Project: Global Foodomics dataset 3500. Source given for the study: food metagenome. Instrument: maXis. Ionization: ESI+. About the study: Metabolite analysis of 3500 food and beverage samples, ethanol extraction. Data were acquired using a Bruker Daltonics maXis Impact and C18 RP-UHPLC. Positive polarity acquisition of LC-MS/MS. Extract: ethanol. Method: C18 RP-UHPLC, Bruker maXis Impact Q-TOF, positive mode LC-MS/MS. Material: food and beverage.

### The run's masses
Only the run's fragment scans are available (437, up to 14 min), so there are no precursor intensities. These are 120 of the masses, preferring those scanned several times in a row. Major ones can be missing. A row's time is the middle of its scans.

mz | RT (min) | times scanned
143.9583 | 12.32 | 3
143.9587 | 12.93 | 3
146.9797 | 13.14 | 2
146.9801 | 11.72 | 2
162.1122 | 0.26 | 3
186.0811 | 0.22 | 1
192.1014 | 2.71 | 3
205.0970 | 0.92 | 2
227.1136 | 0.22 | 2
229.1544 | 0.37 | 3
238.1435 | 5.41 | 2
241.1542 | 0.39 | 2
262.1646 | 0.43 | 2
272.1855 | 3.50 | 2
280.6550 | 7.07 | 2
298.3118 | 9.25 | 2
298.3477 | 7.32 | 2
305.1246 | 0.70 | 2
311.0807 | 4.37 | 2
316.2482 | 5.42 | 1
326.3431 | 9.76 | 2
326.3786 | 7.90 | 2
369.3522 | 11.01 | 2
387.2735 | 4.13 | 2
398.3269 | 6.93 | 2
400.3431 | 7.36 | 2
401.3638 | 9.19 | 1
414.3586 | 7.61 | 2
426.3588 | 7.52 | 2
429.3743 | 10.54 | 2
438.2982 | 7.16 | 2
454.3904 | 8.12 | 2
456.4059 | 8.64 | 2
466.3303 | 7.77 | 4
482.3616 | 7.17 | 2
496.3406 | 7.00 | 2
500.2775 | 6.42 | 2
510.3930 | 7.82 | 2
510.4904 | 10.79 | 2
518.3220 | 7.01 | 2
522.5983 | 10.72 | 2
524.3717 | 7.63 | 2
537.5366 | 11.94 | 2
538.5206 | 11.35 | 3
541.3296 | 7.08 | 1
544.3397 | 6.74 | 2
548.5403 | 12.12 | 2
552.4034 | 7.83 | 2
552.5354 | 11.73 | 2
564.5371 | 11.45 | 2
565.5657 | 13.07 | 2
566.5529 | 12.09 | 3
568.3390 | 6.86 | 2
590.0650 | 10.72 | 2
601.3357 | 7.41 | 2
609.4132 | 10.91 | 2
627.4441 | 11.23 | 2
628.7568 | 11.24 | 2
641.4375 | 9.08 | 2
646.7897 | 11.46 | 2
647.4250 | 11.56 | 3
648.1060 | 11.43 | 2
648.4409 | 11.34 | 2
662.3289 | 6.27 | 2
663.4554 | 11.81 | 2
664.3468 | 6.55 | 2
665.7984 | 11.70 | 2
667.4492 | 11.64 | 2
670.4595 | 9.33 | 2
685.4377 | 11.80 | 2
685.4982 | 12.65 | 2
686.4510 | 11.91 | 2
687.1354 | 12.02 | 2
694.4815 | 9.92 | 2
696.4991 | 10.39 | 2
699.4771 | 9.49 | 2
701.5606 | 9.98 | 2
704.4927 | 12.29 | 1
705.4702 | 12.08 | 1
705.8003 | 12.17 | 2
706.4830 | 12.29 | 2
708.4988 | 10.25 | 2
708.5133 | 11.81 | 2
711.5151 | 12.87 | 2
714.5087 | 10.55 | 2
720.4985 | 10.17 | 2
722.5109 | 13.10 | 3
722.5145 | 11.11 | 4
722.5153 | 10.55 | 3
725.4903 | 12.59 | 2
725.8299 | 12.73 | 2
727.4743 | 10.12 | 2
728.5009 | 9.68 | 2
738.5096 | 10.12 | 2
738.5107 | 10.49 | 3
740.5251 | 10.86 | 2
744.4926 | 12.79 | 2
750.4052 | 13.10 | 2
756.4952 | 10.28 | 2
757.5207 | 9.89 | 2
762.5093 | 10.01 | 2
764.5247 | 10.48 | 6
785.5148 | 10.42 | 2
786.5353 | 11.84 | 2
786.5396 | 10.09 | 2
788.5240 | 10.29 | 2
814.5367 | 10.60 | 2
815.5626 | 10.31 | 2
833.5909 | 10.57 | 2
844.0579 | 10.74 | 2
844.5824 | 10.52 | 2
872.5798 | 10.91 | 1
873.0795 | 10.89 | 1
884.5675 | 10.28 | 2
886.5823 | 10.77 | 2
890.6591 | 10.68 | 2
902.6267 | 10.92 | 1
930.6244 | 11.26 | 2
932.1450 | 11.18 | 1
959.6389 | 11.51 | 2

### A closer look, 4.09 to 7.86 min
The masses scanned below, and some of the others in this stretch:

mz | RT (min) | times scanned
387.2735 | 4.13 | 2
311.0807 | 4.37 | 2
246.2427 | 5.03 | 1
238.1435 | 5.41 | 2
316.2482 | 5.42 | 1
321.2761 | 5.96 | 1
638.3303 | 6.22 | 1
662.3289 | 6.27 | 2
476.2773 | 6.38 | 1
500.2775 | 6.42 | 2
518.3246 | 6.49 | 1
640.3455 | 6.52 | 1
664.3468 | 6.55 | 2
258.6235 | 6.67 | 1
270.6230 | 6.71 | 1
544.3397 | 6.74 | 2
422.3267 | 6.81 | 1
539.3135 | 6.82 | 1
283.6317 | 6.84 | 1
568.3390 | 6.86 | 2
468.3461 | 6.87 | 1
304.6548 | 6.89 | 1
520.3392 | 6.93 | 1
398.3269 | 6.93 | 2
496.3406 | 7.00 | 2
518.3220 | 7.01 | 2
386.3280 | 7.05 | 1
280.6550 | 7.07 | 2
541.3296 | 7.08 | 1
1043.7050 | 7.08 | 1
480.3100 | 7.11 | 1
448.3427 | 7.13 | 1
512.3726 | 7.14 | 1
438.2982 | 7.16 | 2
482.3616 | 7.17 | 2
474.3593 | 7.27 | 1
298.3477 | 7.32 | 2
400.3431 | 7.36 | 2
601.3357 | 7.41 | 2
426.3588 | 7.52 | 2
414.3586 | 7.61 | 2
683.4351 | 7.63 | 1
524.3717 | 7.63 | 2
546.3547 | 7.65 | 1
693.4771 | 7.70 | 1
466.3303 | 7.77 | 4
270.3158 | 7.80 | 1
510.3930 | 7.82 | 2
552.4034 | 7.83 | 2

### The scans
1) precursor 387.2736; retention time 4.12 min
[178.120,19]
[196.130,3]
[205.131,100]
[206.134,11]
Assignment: The ion is C20H36N4NaO2+.
Assigned peaks:
- m/z 205.131 C10H18N2NaO+
- m/z 178.120 C9H17NNaO+

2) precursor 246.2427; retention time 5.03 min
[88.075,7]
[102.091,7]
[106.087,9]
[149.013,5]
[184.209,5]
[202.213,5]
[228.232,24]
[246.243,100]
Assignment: The ion is C14H32NO2+.
Assigned peaks:
- m/z 246.243 precursor
- m/z 228.232 C14H30NO+

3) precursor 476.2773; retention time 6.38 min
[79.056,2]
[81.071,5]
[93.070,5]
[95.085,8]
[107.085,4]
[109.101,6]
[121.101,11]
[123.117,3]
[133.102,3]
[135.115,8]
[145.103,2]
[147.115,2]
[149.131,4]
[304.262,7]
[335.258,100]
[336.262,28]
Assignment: Lipid: LPE 18:3 (C23H42NO7P, [M+H]+).
Assigned peaks:
- m/z 335.258 C21H35O3+
- m/z 304.262 C20H34NO+
- m/z 121.101 C9H13+
- m/z 109.101 C8H13+
- m/z 95.085 C7H11+
- m/z 93.070 C7H9+
- m/z 81.071 C6H9+

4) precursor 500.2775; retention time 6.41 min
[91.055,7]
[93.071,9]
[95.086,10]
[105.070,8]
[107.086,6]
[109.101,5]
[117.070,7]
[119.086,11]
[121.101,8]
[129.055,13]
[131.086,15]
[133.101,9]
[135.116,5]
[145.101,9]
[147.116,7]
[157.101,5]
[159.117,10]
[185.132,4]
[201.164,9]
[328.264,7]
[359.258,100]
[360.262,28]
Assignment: Level 3: LPE 20:5 | C25H42NO7P | [M+H]+.
Assigned peaks:
- m/z 359.258 C23H35O3+
- m/z 328.264 C22H34NO+
- m/z 201.164 C15H21+
- m/z 185.132 C14H17+
- m/z 159.117 C12H15+
- m/z 157.101 C12H13+
- m/z 147.116 C11H15+
- m/z 145.101 C11H13+
- m/z 135.116 C10H15+
- m/z 133.101 C10H13+
- m/z 131.086 C10H11+
- m/z 129.055 C6H9O3+
- m/z 121.101 C9H13+
- m/z 119.086 C9H11+
- m/z 117.070 C9H9+
- m/z 109.101 C8H13+
- m/z 107.086 C8H11+
- m/z 105.070 C8H9+
- m/z 95.086 C7H11+
- m/z 93.071 C7H9+
- m/z 91.055 C7H7+

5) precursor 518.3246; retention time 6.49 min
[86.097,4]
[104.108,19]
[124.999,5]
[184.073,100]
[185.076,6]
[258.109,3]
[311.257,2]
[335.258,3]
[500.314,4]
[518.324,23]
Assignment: Fragments are those of a lysophosphatidylcholine. Mass fits LPC 18:3, C26H48NO7P, as [M+H]+.
Assigned peaks:
- m/z 518.324 precursor
- m/z 500.314 C26H47NO6P+
- m/z 184.073 C5H15NO4P+
- m/z 124.999 C2H6O4P+
- m/z 104.108 C5H14NO+

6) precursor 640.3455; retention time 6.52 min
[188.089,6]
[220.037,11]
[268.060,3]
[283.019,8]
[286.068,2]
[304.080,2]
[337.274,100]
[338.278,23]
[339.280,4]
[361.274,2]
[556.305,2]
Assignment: The ion is C29H55NO12P+. Class: Glycerophospholipids.
Assigned peaks:
- m/z 337.274 C21H37O3+
- m/z 283.019 C8H12O9P+
- m/z 220.037 C7H11NO5P+

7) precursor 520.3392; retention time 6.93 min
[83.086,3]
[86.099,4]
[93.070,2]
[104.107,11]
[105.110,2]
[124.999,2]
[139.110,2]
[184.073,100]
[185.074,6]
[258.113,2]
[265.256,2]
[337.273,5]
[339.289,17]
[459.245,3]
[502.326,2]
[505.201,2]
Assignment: lysophosphatidylcholine; LPC 18:2; C26H50NO7P; [M+H]+.
Assigned peaks:
- m/z 339.289 C21H39O3+
- m/z 337.273 C21H37O3+
- m/z 184.073 C5H15NO4P+
- m/z 104.107 C5H14NO+

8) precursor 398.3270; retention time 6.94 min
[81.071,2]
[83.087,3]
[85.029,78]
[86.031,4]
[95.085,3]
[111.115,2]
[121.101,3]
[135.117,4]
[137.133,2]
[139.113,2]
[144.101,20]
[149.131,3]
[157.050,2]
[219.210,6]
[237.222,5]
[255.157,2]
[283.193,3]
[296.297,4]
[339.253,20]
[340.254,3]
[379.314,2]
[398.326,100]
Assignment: Lipid: CAR 16:1 (C23H43NO4, [M+H]+).
Assigned peaks:
- m/z 398.326 precursor
- m/z 339.253 C20H35O4+
- m/z 296.297 C19H38NO+
- m/z 237.222 C16H29O+
- m/z 219.210 C16H27+
- m/z 144.101 C7H14NO2+
- m/z 135.117 C10H15+
- m/z 121.101 C9H13+
- m/z 95.085 C7H11+
- m/z 85.029 C4H5O2+

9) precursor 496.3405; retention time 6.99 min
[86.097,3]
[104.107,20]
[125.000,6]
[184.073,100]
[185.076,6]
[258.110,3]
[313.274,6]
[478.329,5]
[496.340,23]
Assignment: [M+H]+ of LPC 16:0, C24H50NO7P (rule-based lipid annotation).
Assigned peaks:
- m/z 496.340 precursor
- m/z 478.329 C24H49NO6P+
- m/z 313.274 C19H37O3+
- m/z 184.073 C5H15NO4P+
- m/z 125.000 C2H6O4P+
- m/z 104.107 C5H14NO+

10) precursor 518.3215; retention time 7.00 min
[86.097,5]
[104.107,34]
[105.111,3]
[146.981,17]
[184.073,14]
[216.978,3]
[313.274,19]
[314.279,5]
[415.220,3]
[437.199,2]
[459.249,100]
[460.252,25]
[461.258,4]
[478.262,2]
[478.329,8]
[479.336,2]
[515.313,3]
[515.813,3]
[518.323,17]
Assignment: Comes out with scan 9, and the two masses fit one molecule, C24H50NO7P, as [M+H]+ there and [M+Na]+ here. Level 3: C24H50NO7P | [M+Na]+ | LPC 16:0 or isomer.
Assigned peaks:
- m/z 459.249 C21H41NaO7P+
- m/z 415.220 C19H37NaO6P+
- m/z 313.274 C19H37O3+
- m/z 146.981 C2H5NaO4P+
- m/z 104.107 C5H14NO+
- m/z 86.097 C5H12N+

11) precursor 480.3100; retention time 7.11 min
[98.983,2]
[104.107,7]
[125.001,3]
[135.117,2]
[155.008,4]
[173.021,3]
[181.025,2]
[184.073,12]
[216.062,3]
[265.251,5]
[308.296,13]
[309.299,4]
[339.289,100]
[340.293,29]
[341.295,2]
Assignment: The ion is C23H47NO7P+.
Assigned peaks:
- m/z 339.289 C21H39O3+
- m/z 308.296 C20H38NO+
- m/z 265.251 C18H33O+
- m/z 184.073 C5H15NO4P+
- m/z 104.107 C5H14NO+

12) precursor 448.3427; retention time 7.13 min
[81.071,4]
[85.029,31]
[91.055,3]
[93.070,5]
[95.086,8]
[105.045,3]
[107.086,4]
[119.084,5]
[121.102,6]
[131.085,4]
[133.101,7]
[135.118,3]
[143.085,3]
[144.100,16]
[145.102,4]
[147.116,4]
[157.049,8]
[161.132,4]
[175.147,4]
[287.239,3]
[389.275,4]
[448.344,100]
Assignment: The ion is C27H46NO4+.
Assigned peaks:
- m/z 448.344 precursor
- m/z 287.239 C20H31O+
- m/z 175.147 C13H19+
- m/z 161.132 C12H17+
- m/z 157.049 C7H9O4+
- m/z 147.116 C11H15+
- m/z 143.085 C11H11+
- m/z 135.118 C10H15+
- m/z 133.101 C10H13+
- m/z 131.085 C10H11+
- m/z 121.102 C9H13+
- m/z 107.086 C8H11+
- m/z 95.086 C7H11+
- m/z 93.070 C7H9+
- m/z 91.055 C7H7+
- m/z 85.029 C4H5O2+
- m/z 81.071 C6H9+

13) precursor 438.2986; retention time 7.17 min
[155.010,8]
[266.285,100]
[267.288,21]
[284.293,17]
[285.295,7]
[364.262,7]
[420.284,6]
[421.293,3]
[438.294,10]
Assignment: C21H44NO6P, [M+H]+: LPE O-16:1 or an isomer (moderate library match).
Assigned peaks:
- m/z 438.294 precursor
- m/z 420.284 C21H43NO5P+
- m/z 364.262 C18H39NO4P+
- m/z 284.293 C18H38NO+
- m/z 266.285 C18H36N+
- m/z 155.010 C3H8O5P+

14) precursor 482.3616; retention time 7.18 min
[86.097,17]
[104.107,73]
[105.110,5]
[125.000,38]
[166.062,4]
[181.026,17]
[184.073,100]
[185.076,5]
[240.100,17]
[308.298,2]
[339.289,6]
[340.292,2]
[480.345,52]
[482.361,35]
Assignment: Level 3: C24H52NO6P | [M+H]+ | LPC O-16:0 or isomer.
Assigned peaks:
- m/z 482.361 precursor
- m/z 184.073 C5H15NO4P+
- m/z 166.062 C5H13NO3P+
- m/z 125.000 C2H6O4P+
- m/z 104.107 C5H14NO+
- m/z 86.097 C5H12N+

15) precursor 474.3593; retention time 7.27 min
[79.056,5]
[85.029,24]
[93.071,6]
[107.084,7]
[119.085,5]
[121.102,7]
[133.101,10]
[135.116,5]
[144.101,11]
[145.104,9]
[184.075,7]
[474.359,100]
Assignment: The ion is C29H48NO4+. Class: Fatty Acyls.
Assigned peaks:
- m/z 474.359 precursor
- m/z 184.075 C12H10NO+
- m/z 144.101 C7H14NO2+
- m/z 135.116 C10H15+
- m/z 133.101 C10H13+
- m/z 121.102 C9H13+
- m/z 119.085 C9H11+
- m/z 107.084 C8H11+
- m/z 85.029 C4H5O2+

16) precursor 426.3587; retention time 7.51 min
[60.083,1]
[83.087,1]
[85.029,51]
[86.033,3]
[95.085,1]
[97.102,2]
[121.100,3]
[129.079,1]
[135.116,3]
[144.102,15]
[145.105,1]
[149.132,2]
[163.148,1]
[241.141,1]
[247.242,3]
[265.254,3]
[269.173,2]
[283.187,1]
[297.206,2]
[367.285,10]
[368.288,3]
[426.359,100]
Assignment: [M+H]+ of CAR 18:1, C25H47NO4 (rule-based lipid annotation).
Assigned peaks:
- m/z 426.359 precursor
- m/z 367.285 C22H39O4+
- m/z 269.173 C15H25O4+
- m/z 265.254 C18H33O+
- m/z 247.242 C18H31+
- m/z 144.102 C7H14NO2+
- m/z 135.116 C10H15+
- m/z 121.100 C9H13+
- m/z 85.029 C4H5O2+

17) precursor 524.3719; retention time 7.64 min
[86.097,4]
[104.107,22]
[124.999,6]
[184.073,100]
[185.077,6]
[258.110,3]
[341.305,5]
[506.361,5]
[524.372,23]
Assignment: Level 3: LPC 18:0 | C26H54NO7P | [M+H]+.
Assigned peaks:
- m/z 524.372 precursor
- m/z 506.361 C26H53NO6P+
- m/z 341.305 C21H41O3+
- m/z 184.073 C5H15NO4P+
- m/z 124.999 C2H6O4P+
- m/z 104.107 C5H14NO+

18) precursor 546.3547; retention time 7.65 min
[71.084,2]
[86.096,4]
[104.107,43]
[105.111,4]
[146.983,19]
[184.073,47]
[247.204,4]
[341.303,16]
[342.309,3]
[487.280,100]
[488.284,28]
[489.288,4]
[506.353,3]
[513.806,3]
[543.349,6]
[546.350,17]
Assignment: Elutes with scan 17, and together they fit one molecule, C26H54NO7P, as [M+H]+ there and [M+Na]+ here. C26H54NO7P, [M+Na]+: LPC 18:0 or an isomer (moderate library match). The spectrum gives chain length, not branching or attachment site.
Assigned peaks:
- m/z 546.350 precursor
- m/z 487.280 C23H45NaO7P+
- m/z 341.303 C21H41O3+
- m/z 146.983 C2H5NaO4P+
- m/z 104.107 C5H14NO+

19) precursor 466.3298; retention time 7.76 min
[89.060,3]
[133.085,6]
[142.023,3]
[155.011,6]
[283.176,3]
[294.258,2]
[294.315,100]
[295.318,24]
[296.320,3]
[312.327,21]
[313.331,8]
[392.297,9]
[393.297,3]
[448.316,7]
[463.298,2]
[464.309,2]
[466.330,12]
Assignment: Ion C23H49NO6P+, likely [M+H]+ of C23H48NO6P; structure open.
Possible structures for C23H48NO6P [M+H]+ (probability):
- CCCCCCCCC=CCCCCCCCCNCCOP(=O)(O)OCC(O)CO (in silico): 0.09
- other: 0.91
Assigned peaks:
- m/z 466.330 precursor
- m/z 448.316 C23H47NO5P+
- m/z 312.327 C20H42NO+
- m/z 294.315 C20H40N+
- m/z 155.011 C3H8O5P+

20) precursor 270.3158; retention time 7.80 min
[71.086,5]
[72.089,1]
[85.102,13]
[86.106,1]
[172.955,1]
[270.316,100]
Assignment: The ion is C18H40N+. Class: Organonitrogen compounds.
Assigned peaks:
- m/z 270.316 precursor
- m/z 85.102 C6H13+
- m/z 71.086 C5H11+

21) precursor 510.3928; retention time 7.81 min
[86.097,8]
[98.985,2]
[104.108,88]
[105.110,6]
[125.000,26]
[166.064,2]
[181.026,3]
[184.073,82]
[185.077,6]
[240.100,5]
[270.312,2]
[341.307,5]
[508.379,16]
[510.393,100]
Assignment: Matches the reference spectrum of LPC O-18:0: C26H56NO6P, ion [M+H]+.
Assigned peaks:
- m/z 510.393 precursor
- m/z 240.100 C8H19NO5P+
- m/z 184.073 C5H15NO4P+
- m/z 181.026 C5H10O5P+
- m/z 125.000 C2H6O4P+
- m/z 104.108 C5H14NO+

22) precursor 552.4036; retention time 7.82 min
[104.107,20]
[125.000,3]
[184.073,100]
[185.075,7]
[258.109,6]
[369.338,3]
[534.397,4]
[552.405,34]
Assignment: LPC 20:0, C28H58NO7P, [M+H]+; lysophosphatidylcholine by its class-specific fragments.
Assigned peaks:
- m/z 552.405 precursor
- m/z 258.109 C8H21NO6P+
- m/z 184.073 C5H15NO4P+
- m/z 104.107 C5H14NO+

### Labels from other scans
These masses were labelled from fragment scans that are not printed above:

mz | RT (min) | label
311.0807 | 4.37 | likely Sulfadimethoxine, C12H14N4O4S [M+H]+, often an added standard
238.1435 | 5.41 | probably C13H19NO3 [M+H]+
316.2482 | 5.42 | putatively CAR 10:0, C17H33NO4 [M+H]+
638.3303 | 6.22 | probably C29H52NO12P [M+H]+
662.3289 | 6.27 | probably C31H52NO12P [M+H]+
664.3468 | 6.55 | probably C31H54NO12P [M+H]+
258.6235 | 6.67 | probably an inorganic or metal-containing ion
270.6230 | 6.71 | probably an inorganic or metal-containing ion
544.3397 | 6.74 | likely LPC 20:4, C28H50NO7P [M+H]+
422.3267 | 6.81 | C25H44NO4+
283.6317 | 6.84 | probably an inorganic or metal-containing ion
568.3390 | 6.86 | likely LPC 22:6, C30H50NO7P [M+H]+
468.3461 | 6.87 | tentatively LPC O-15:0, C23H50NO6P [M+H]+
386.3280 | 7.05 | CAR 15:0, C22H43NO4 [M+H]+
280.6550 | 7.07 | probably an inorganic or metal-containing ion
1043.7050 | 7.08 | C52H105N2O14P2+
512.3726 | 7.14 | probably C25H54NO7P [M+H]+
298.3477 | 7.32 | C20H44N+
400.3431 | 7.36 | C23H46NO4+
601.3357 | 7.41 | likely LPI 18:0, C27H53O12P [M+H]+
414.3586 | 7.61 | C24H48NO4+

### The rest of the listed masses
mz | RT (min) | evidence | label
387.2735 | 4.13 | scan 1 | C20H36N4NaO2+
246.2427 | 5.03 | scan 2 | C14H32NO2+
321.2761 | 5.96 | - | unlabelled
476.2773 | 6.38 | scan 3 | LPE 18:3, C23H42NO7P [M+H]+
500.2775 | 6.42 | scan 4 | LPE 20:5, C25H42NO7P [M+H]+
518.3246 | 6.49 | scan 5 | LPC 18:3, C26H48NO7P [M+H]+
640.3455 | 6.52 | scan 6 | C29H55NO12P+
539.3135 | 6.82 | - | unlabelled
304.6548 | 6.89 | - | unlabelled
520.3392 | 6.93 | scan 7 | LPC 18:2, C26H50NO7P [M+H]+
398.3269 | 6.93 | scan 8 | CAR 16:1, C23H43NO4 [M+H]+
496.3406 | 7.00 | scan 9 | LPC 16:0, C24H50NO7P [M+H]+
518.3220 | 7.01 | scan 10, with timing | probably [M+Na]+ of the molecule that gives 496.3406 (LPC 16:0)
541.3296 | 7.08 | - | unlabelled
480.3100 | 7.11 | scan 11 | C23H47NO7P+
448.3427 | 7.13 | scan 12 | C27H46NO4+
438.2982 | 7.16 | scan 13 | tentatively LPE O-16:1 or an isomer, C21H44NO6P [M+H]+
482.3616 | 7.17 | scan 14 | tentatively LPC O-16:0 or an isomer, C24H52NO6P [M+H]+
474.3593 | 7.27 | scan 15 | C29H48NO4+
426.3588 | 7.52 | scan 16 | CAR 18:1, C25H47NO4 [M+H]+
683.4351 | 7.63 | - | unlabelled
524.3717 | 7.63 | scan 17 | LPC 18:0, C26H54NO7P [M+H]+
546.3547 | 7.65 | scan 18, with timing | probably [M+Na]+ of the molecule that gives 524.3717 (LPC 18:0)
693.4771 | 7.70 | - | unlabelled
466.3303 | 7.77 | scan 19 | probably C23H48NO6P [M+H]+
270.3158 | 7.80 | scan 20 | C18H40N+
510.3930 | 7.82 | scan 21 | putatively LPC O-18:0, C26H56NO6P [M+H]+
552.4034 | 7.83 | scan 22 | LPC 20:0, C28H58NO7P [M+H]+

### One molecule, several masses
- At 7.00 min, 2 masses probably come from one molecule, LPC 16:0 (C24H50NO7P): 496.3406 [M+H]+ and 518.3220 [M+Na]+.
- At 7.63 min, 2 masses probably come from one molecule, LPC 18:0 (C26H54NO7P): 524.3717 [M+H]+ and 546.3547 [M+Na]+.